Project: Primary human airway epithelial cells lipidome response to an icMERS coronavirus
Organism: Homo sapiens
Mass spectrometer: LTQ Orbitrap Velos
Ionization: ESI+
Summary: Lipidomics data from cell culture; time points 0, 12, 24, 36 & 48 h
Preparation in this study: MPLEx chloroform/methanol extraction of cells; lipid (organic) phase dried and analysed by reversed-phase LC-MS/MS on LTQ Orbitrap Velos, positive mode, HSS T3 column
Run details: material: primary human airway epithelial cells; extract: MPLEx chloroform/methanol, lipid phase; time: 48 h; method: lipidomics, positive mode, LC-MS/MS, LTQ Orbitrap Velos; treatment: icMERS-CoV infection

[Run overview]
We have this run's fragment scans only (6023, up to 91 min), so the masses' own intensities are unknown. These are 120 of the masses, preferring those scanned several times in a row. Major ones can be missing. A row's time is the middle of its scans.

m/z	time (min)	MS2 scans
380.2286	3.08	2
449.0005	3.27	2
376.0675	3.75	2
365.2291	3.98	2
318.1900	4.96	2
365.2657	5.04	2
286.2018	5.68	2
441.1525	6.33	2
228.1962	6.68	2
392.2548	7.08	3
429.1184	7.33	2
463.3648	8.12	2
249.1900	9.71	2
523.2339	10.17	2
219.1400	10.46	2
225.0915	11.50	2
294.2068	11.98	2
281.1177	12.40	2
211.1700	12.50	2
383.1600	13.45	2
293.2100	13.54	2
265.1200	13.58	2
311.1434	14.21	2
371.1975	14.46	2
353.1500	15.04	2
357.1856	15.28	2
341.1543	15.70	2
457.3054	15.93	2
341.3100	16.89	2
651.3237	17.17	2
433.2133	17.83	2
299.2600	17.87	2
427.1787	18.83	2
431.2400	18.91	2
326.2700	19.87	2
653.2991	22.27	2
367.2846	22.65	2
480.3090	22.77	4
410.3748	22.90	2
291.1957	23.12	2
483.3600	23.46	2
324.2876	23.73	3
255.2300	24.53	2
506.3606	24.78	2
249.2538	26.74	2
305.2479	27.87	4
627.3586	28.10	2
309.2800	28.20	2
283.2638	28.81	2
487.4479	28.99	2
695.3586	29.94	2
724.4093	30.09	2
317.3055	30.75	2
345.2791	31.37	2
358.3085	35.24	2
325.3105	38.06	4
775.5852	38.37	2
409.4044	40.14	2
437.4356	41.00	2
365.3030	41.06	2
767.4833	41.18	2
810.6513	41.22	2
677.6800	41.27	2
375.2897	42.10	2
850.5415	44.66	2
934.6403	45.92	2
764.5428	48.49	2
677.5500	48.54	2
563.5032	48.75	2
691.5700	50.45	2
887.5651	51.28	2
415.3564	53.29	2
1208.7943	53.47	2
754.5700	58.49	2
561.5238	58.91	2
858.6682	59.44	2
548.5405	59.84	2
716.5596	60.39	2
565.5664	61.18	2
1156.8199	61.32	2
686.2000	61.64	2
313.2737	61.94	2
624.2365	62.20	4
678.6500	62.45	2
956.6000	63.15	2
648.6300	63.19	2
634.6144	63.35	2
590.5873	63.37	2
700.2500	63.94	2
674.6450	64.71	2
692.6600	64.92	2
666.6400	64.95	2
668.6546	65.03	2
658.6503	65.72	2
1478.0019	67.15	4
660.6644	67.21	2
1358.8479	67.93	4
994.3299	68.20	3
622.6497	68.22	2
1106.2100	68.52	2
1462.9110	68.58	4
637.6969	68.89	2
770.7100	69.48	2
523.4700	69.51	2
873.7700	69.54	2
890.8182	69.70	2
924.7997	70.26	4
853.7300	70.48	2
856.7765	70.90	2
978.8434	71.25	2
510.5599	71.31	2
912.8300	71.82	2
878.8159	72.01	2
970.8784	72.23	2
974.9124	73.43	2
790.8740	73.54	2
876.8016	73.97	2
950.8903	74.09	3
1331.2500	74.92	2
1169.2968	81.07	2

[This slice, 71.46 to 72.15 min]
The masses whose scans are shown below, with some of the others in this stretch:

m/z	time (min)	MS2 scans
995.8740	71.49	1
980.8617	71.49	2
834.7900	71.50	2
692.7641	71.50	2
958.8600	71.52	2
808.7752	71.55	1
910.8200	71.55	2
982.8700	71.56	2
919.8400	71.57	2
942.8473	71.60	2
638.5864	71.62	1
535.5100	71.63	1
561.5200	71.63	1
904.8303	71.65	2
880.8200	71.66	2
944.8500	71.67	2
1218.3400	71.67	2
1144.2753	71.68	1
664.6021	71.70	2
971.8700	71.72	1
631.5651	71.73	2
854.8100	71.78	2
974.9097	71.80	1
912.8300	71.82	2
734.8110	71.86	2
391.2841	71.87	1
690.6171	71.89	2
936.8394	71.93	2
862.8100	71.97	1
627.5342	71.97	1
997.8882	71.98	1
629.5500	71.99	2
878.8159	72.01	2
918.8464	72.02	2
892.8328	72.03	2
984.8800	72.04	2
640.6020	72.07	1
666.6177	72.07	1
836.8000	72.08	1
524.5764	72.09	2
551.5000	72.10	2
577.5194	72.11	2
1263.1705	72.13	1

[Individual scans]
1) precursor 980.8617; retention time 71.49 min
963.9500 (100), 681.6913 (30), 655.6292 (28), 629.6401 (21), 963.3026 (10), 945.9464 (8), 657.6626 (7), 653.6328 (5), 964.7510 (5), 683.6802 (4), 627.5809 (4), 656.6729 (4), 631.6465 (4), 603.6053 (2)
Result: Ion formula probably C63H114NO6+. Much of the strong signal is not assigned to this ion.

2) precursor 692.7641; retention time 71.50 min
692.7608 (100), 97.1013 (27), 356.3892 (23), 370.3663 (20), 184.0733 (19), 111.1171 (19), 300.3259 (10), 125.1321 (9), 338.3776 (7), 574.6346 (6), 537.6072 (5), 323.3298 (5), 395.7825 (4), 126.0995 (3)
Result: By mass alone: 125.1321 C9H17+, 111.1171 C8H15+, 97.1013 C7H13+. Formula: undetermined. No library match.

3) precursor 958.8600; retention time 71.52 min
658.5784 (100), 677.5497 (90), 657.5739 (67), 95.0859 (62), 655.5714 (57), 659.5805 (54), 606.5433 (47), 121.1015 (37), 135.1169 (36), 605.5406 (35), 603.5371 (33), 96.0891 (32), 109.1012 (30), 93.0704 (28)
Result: By mass alone: 135.1169 C10H15+, 121.1015 C9H13+, 109.1012 C8H13+, 95.0859 C7H11+, 93.0704 C7H9+. Formula: undetermined. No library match.

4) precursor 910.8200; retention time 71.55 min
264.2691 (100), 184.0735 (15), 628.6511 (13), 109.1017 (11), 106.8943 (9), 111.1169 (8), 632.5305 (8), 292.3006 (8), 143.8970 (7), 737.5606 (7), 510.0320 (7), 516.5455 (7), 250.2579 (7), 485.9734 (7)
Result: C59H108NO5+; most likely C59H107NO5 as [M+H]+. No structure assigned. This scan alone may not settle the call.
Possible structures for C59H107NO5 [M+H]+ (probability): 22% CCCCCCC=CCC=CCCCCCCCCCC(=O)OCCCCCC=CCC=CCCCCCCCCCC(=O)NC(CO)C(O)C=CCCCCCCCCCCCCC; 16% CCCCCCC=CCC=CCCCCCCCC(=O)OCCCCCC=CC=CCCCCCCCCCCCCC(=O)NC(CO)C(O)C=CCCCCCCCCCCCCC; 3% CCCCC=CCC=CCCCCCCCC(=O)OCCC=CCC=CCCCCCCCCCCCCCCCCC(=O)NC(CO)C(O)C=CCCCCCCCCCCCCC; 59% none of these
Peak formulas, by exact mass: m/z 109.1017 C8H13+; m/z 111.1169 C8H15+; m/z 264.2691 C18H34N+; m/z 292.3006 C20H38N+

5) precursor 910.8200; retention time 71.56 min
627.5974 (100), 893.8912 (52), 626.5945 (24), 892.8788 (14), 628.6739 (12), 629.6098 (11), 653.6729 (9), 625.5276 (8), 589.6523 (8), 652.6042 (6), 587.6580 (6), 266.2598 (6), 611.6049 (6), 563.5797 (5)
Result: C59H108NO5+; most likely C59H107NO5 as [M+H]+. No structure assigned. This scan alone may not settle the call.
Possible structures for C59H107NO5 [M+H]+ (probability): 22% CCCCCCC=CCC=CCCCCCCCCCC(=O)OCCCCCC=CCC=CCCCCCCCCCC(=O)NC(CO)C(O)C=CCCCCCCCCCCCCC; 16% CCCCCCC=CCC=CCCCCCCCC(=O)OCCCCCC=CC=CCCCCCCCCCCCCC(=O)NC(CO)C(O)C=CCCCCCCCCCCCCC; 3% CCCCC=CCC=CCCCCCCCC(=O)OCCC=CCC=CCCCCCCCCCCCCCCCCC(=O)NC(CO)C(O)C=CCCCCCCCCCCCCC; 59% none of these
Peak formulas, by exact mass: m/z 563.5797 C38H75O2+; m/z 627.5974 C42H77NO2+•; m/z 628.6739 C44H86N+; m/z 629.6098 C39H81O5+; m/z 652.6042 C44H78NO2+

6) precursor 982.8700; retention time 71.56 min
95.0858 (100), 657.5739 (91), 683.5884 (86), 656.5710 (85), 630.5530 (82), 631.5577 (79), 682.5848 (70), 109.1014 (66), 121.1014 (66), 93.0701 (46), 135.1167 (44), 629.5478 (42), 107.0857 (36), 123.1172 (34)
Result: Ion formula probably C63H114NO6+. What was isolated is the M+2 isotope of that ion.

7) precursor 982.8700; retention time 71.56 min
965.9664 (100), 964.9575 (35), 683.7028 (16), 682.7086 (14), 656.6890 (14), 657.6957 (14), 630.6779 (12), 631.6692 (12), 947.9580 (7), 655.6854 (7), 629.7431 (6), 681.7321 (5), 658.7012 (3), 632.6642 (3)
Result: Composition C63H114NO6+; not identified further. What was isolated is the M+2 isotope of that ion.

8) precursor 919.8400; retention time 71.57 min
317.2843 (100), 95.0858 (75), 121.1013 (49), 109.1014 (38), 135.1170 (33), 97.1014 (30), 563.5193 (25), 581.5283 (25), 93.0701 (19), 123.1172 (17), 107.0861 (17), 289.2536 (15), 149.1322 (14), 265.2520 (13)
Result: Ion formula probably C57H111N2O6+. Another ion of the same compound would help confirm this.
Peak formulas, by exact mass: m/z 93.0701 C7H9+; m/z 95.0858 C7H11+; m/z 97.1014 C7H13+; m/z 107.0861 C8H11+; m/z 109.1014 C8H13+; m/z 121.1013 C9H13+; m/z 123.1172 C9H15+; m/z 135.1170 C10H15+; m/z 149.1322 C11H17+; m/z 265.2520 C18H33O+; m/z 289.2536 C20H33O+; m/z 317.2843 C22H37O+; m/z 581.5283 C35H69N2O4+

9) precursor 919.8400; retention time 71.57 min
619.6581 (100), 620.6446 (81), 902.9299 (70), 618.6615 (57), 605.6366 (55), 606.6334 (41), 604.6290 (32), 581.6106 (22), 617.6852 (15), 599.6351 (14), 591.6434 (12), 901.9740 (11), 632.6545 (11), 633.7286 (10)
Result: Ion formula probably C57H111N2O6+. Another ion of the same compound would help confirm this.
Peak formulas, by exact mass: m/z 591.6434 C41H83O+; m/z 605.6366 C40H81N2O+; m/z 633.7286 C45H93+

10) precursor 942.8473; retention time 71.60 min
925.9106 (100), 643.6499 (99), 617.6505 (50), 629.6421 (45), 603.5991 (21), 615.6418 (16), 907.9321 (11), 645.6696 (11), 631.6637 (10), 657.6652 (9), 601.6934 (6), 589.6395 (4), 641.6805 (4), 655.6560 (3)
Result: Ion formula probably C60H112NO6+.

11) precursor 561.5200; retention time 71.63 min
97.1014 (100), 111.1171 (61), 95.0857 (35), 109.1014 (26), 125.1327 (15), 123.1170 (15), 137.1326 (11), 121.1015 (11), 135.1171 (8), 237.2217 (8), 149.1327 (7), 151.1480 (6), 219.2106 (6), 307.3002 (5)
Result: By mass alone: 151.1480 C11H19+, 149.1327 C11H17+, 137.1326 C10H17+, 135.1171 C10H15+, 125.1327 C9H17+, 123.1170 C9H15+, 121.1015 C9H13+, 111.1171 C8H15+, 109.1014 C8H13+, 97.1014 C7H13+, 95.0857 C7H11+. Formula: undetermined. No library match.

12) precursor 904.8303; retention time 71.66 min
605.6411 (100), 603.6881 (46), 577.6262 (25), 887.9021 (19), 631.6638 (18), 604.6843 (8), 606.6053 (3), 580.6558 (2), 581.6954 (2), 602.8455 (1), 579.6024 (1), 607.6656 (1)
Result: Ion formula probably C57H110NO6+.

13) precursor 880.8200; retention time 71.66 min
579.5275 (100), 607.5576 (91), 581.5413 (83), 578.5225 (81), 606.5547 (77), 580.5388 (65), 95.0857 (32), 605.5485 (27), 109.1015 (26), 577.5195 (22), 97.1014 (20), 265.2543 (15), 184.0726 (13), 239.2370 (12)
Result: By mass alone: 109.1015 C8H13+, 97.1014 C7H13+, 95.0857 C7H11+. Formula: undetermined. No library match.

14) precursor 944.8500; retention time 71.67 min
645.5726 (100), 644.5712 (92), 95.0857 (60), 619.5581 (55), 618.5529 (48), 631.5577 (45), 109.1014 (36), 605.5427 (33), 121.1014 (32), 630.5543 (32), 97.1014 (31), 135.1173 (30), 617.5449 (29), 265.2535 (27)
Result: Ion formula probably C60H112NO6+. What was isolated is the M+2 isotope of that ion.

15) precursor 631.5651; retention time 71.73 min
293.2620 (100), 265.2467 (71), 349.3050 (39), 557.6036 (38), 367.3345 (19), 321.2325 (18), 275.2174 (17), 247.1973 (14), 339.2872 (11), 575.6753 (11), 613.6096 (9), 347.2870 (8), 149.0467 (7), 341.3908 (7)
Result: Composition C41H75O4+; not identified further. This scan alone may not settle the call.

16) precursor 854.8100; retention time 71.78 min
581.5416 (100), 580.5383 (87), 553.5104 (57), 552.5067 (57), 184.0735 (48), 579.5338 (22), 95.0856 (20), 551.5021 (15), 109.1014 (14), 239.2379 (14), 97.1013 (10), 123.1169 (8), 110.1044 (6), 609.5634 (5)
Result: By mass alone: 123.1169 C9H15+, 109.1014 C8H13+, 97.1013 C7H13+, 95.0856 C7H11+. Formula: undetermined. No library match.

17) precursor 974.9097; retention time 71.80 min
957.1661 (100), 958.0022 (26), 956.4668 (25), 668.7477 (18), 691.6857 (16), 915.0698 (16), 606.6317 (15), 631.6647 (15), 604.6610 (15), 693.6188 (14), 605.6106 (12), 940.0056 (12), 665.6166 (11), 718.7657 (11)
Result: Ion formula probably C62H120NO6+.

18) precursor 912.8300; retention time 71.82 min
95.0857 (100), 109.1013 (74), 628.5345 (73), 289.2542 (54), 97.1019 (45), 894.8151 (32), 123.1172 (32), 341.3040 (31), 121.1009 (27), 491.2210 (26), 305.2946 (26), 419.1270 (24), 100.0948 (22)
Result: By mass alone: 123.1172 C9H15+, 121.1009 C9H13+, 109.1013 C8H13+, 97.1019 C7H13+, 95.0857 C7H11+. Formula: undetermined. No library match.

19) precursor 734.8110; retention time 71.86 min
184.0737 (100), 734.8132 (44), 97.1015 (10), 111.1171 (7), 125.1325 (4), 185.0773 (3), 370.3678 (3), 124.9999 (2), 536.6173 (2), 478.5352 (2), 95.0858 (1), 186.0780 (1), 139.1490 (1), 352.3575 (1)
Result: By mass alone: 111.1171 C8H15+, 97.1015 C7H13+. Formula: undetermined. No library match.

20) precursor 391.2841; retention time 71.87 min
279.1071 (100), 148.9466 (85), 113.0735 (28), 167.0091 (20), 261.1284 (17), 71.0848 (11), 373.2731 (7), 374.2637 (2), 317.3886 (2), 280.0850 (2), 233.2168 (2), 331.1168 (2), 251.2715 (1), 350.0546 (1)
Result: Ion formula probably C24H39O4+. Much of the strong signal is not assigned to this ion.

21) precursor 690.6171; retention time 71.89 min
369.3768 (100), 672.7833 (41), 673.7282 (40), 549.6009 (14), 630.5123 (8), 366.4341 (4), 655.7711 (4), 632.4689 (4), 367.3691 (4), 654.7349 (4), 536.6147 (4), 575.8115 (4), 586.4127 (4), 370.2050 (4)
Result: Ion formula probably C47H80NO2+. This scan alone may not settle the call.

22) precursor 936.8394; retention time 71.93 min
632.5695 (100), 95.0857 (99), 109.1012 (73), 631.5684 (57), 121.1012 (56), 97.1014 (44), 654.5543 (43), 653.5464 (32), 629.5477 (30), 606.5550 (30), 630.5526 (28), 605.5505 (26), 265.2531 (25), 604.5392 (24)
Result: Ion formula probably C61H110NO5+. Another ion of the same compound would help confirm this.
Peak formulas, by exact mass: m/z 95.0857 C7H11+; m/z 97.1014 C7H13+; m/z 109.1012 C8H13+; m/z 121.1012 C9H13+; m/z 265.2531 C18H33O+; m/z 605.5505 C39H73O4+; m/z 631.5684 C41H75O4+

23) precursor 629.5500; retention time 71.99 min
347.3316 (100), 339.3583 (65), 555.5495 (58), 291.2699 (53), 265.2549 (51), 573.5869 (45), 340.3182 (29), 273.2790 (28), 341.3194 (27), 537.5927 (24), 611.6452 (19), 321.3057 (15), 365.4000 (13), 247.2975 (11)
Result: Ion formula probably C41H73O4+.

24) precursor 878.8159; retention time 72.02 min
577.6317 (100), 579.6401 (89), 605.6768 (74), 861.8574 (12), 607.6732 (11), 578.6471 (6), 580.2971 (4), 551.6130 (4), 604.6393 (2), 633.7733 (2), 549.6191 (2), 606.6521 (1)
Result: Composition C55H108NO6+; not identified further. This scan alone may not settle the call.

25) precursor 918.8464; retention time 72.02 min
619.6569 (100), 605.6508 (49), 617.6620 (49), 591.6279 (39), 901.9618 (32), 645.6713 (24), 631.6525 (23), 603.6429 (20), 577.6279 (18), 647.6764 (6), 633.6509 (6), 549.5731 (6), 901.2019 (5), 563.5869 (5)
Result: Ion formula probably C58H112NO6+.

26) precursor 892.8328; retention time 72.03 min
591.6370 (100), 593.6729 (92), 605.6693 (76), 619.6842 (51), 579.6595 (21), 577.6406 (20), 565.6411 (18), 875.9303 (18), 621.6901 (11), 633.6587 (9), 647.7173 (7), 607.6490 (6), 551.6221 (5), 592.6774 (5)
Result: Ion formula probably C56H110NO6+.

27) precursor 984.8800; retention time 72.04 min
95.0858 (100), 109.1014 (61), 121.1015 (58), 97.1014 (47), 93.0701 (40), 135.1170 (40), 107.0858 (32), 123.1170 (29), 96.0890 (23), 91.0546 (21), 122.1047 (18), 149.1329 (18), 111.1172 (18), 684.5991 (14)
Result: By mass alone: 149.1329 C11H17+, 135.1170 C10H15+, 123.1170 C9H15+, 121.1015 C9H13+, 111.1172 C8H15+, 109.1014 C8H13+, 107.0858 C8H11+, 97.1014 C7H13+, 95.0858 C7H11+, 93.0701 C7H9+, 91.0546 C7H7+. Formula: undetermined. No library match.

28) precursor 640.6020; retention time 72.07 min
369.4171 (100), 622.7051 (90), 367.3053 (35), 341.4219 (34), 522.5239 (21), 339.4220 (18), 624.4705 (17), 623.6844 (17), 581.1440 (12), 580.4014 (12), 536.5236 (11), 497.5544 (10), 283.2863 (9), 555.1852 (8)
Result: Ion formula probably C43H78NO2+. This scan alone may not settle the call. Much of the strong signal is not assigned to this ion.

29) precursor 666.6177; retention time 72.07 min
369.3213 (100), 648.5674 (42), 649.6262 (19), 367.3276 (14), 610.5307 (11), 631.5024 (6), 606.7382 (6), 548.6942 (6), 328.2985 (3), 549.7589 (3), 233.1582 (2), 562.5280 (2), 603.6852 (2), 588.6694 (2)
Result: Ion formula probably C45H80NO2+. This scan alone may not settle the call.

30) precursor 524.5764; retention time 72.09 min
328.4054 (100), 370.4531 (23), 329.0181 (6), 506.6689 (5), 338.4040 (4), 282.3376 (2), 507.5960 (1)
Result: Composition C35H74NO+; not identified further. This scan alone may not settle the call.

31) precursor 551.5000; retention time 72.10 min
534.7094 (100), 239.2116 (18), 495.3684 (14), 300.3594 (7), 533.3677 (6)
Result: Composition C35H67O4+; not identified further. This scan alone may not settle the call.

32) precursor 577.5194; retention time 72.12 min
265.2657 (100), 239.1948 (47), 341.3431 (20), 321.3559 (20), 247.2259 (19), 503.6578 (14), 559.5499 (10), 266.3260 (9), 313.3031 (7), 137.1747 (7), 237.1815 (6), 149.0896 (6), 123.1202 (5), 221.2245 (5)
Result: Composition C37H69O4+; not identified further. This scan alone may not settle the call.

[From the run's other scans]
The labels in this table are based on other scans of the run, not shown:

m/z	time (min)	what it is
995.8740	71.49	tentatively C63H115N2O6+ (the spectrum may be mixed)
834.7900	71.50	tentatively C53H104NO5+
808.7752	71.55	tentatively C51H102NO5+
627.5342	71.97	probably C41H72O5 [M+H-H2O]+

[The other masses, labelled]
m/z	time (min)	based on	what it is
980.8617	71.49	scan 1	tentatively C63H114NO6+ (the spectrum may be mixed)
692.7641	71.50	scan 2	unlabelled
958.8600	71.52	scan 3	unlabelled
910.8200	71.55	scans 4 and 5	probably C59H107NO5 [M+H]+
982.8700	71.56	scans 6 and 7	perhaps an isotope peak of C63H114NO6+
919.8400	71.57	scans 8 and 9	tentatively C57H111N2O6+
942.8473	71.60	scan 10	tentatively C60H112NO6+
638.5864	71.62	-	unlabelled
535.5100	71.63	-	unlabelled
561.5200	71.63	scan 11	unlabelled
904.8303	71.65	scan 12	tentatively C57H110NO6+
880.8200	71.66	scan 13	unlabelled
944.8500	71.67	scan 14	perhaps an isotope peak of C60H112NO6+
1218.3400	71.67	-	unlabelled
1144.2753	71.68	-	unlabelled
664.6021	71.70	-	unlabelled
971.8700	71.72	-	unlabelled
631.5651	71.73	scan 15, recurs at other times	probably C41H75O4+ (perhaps background, or a peak's tail)
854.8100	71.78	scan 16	unlabelled
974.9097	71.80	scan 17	tentatively C62H120NO6+
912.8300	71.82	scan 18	unlabelled
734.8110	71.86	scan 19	unlabelled
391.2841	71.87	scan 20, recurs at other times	tentatively C24H39O4+ (the spectrum may be mixed) (perhaps background, or a peak's tail)
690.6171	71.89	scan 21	tentatively C47H80NO2+
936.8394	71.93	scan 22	tentatively C61H110NO5+
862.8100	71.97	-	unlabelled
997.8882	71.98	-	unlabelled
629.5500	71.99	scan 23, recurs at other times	tentatively C41H73O4+ (perhaps background, or a peak's tail)
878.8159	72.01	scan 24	probably C55H108NO6+
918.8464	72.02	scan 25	tentatively C58H112NO6+
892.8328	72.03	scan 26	tentatively C56H110NO6+
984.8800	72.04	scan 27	unlabelled
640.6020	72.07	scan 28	tentatively C43H78NO2+ (the spectrum may be mixed)
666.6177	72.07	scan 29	tentatively C45H80NO2+
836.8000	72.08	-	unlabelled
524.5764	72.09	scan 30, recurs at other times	probably C35H74NO+ (perhaps background, or a peak's tail)
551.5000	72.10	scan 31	probably C35H67O4+
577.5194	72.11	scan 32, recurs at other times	probably C37H69O4+ (perhaps background, or a peak's tail)
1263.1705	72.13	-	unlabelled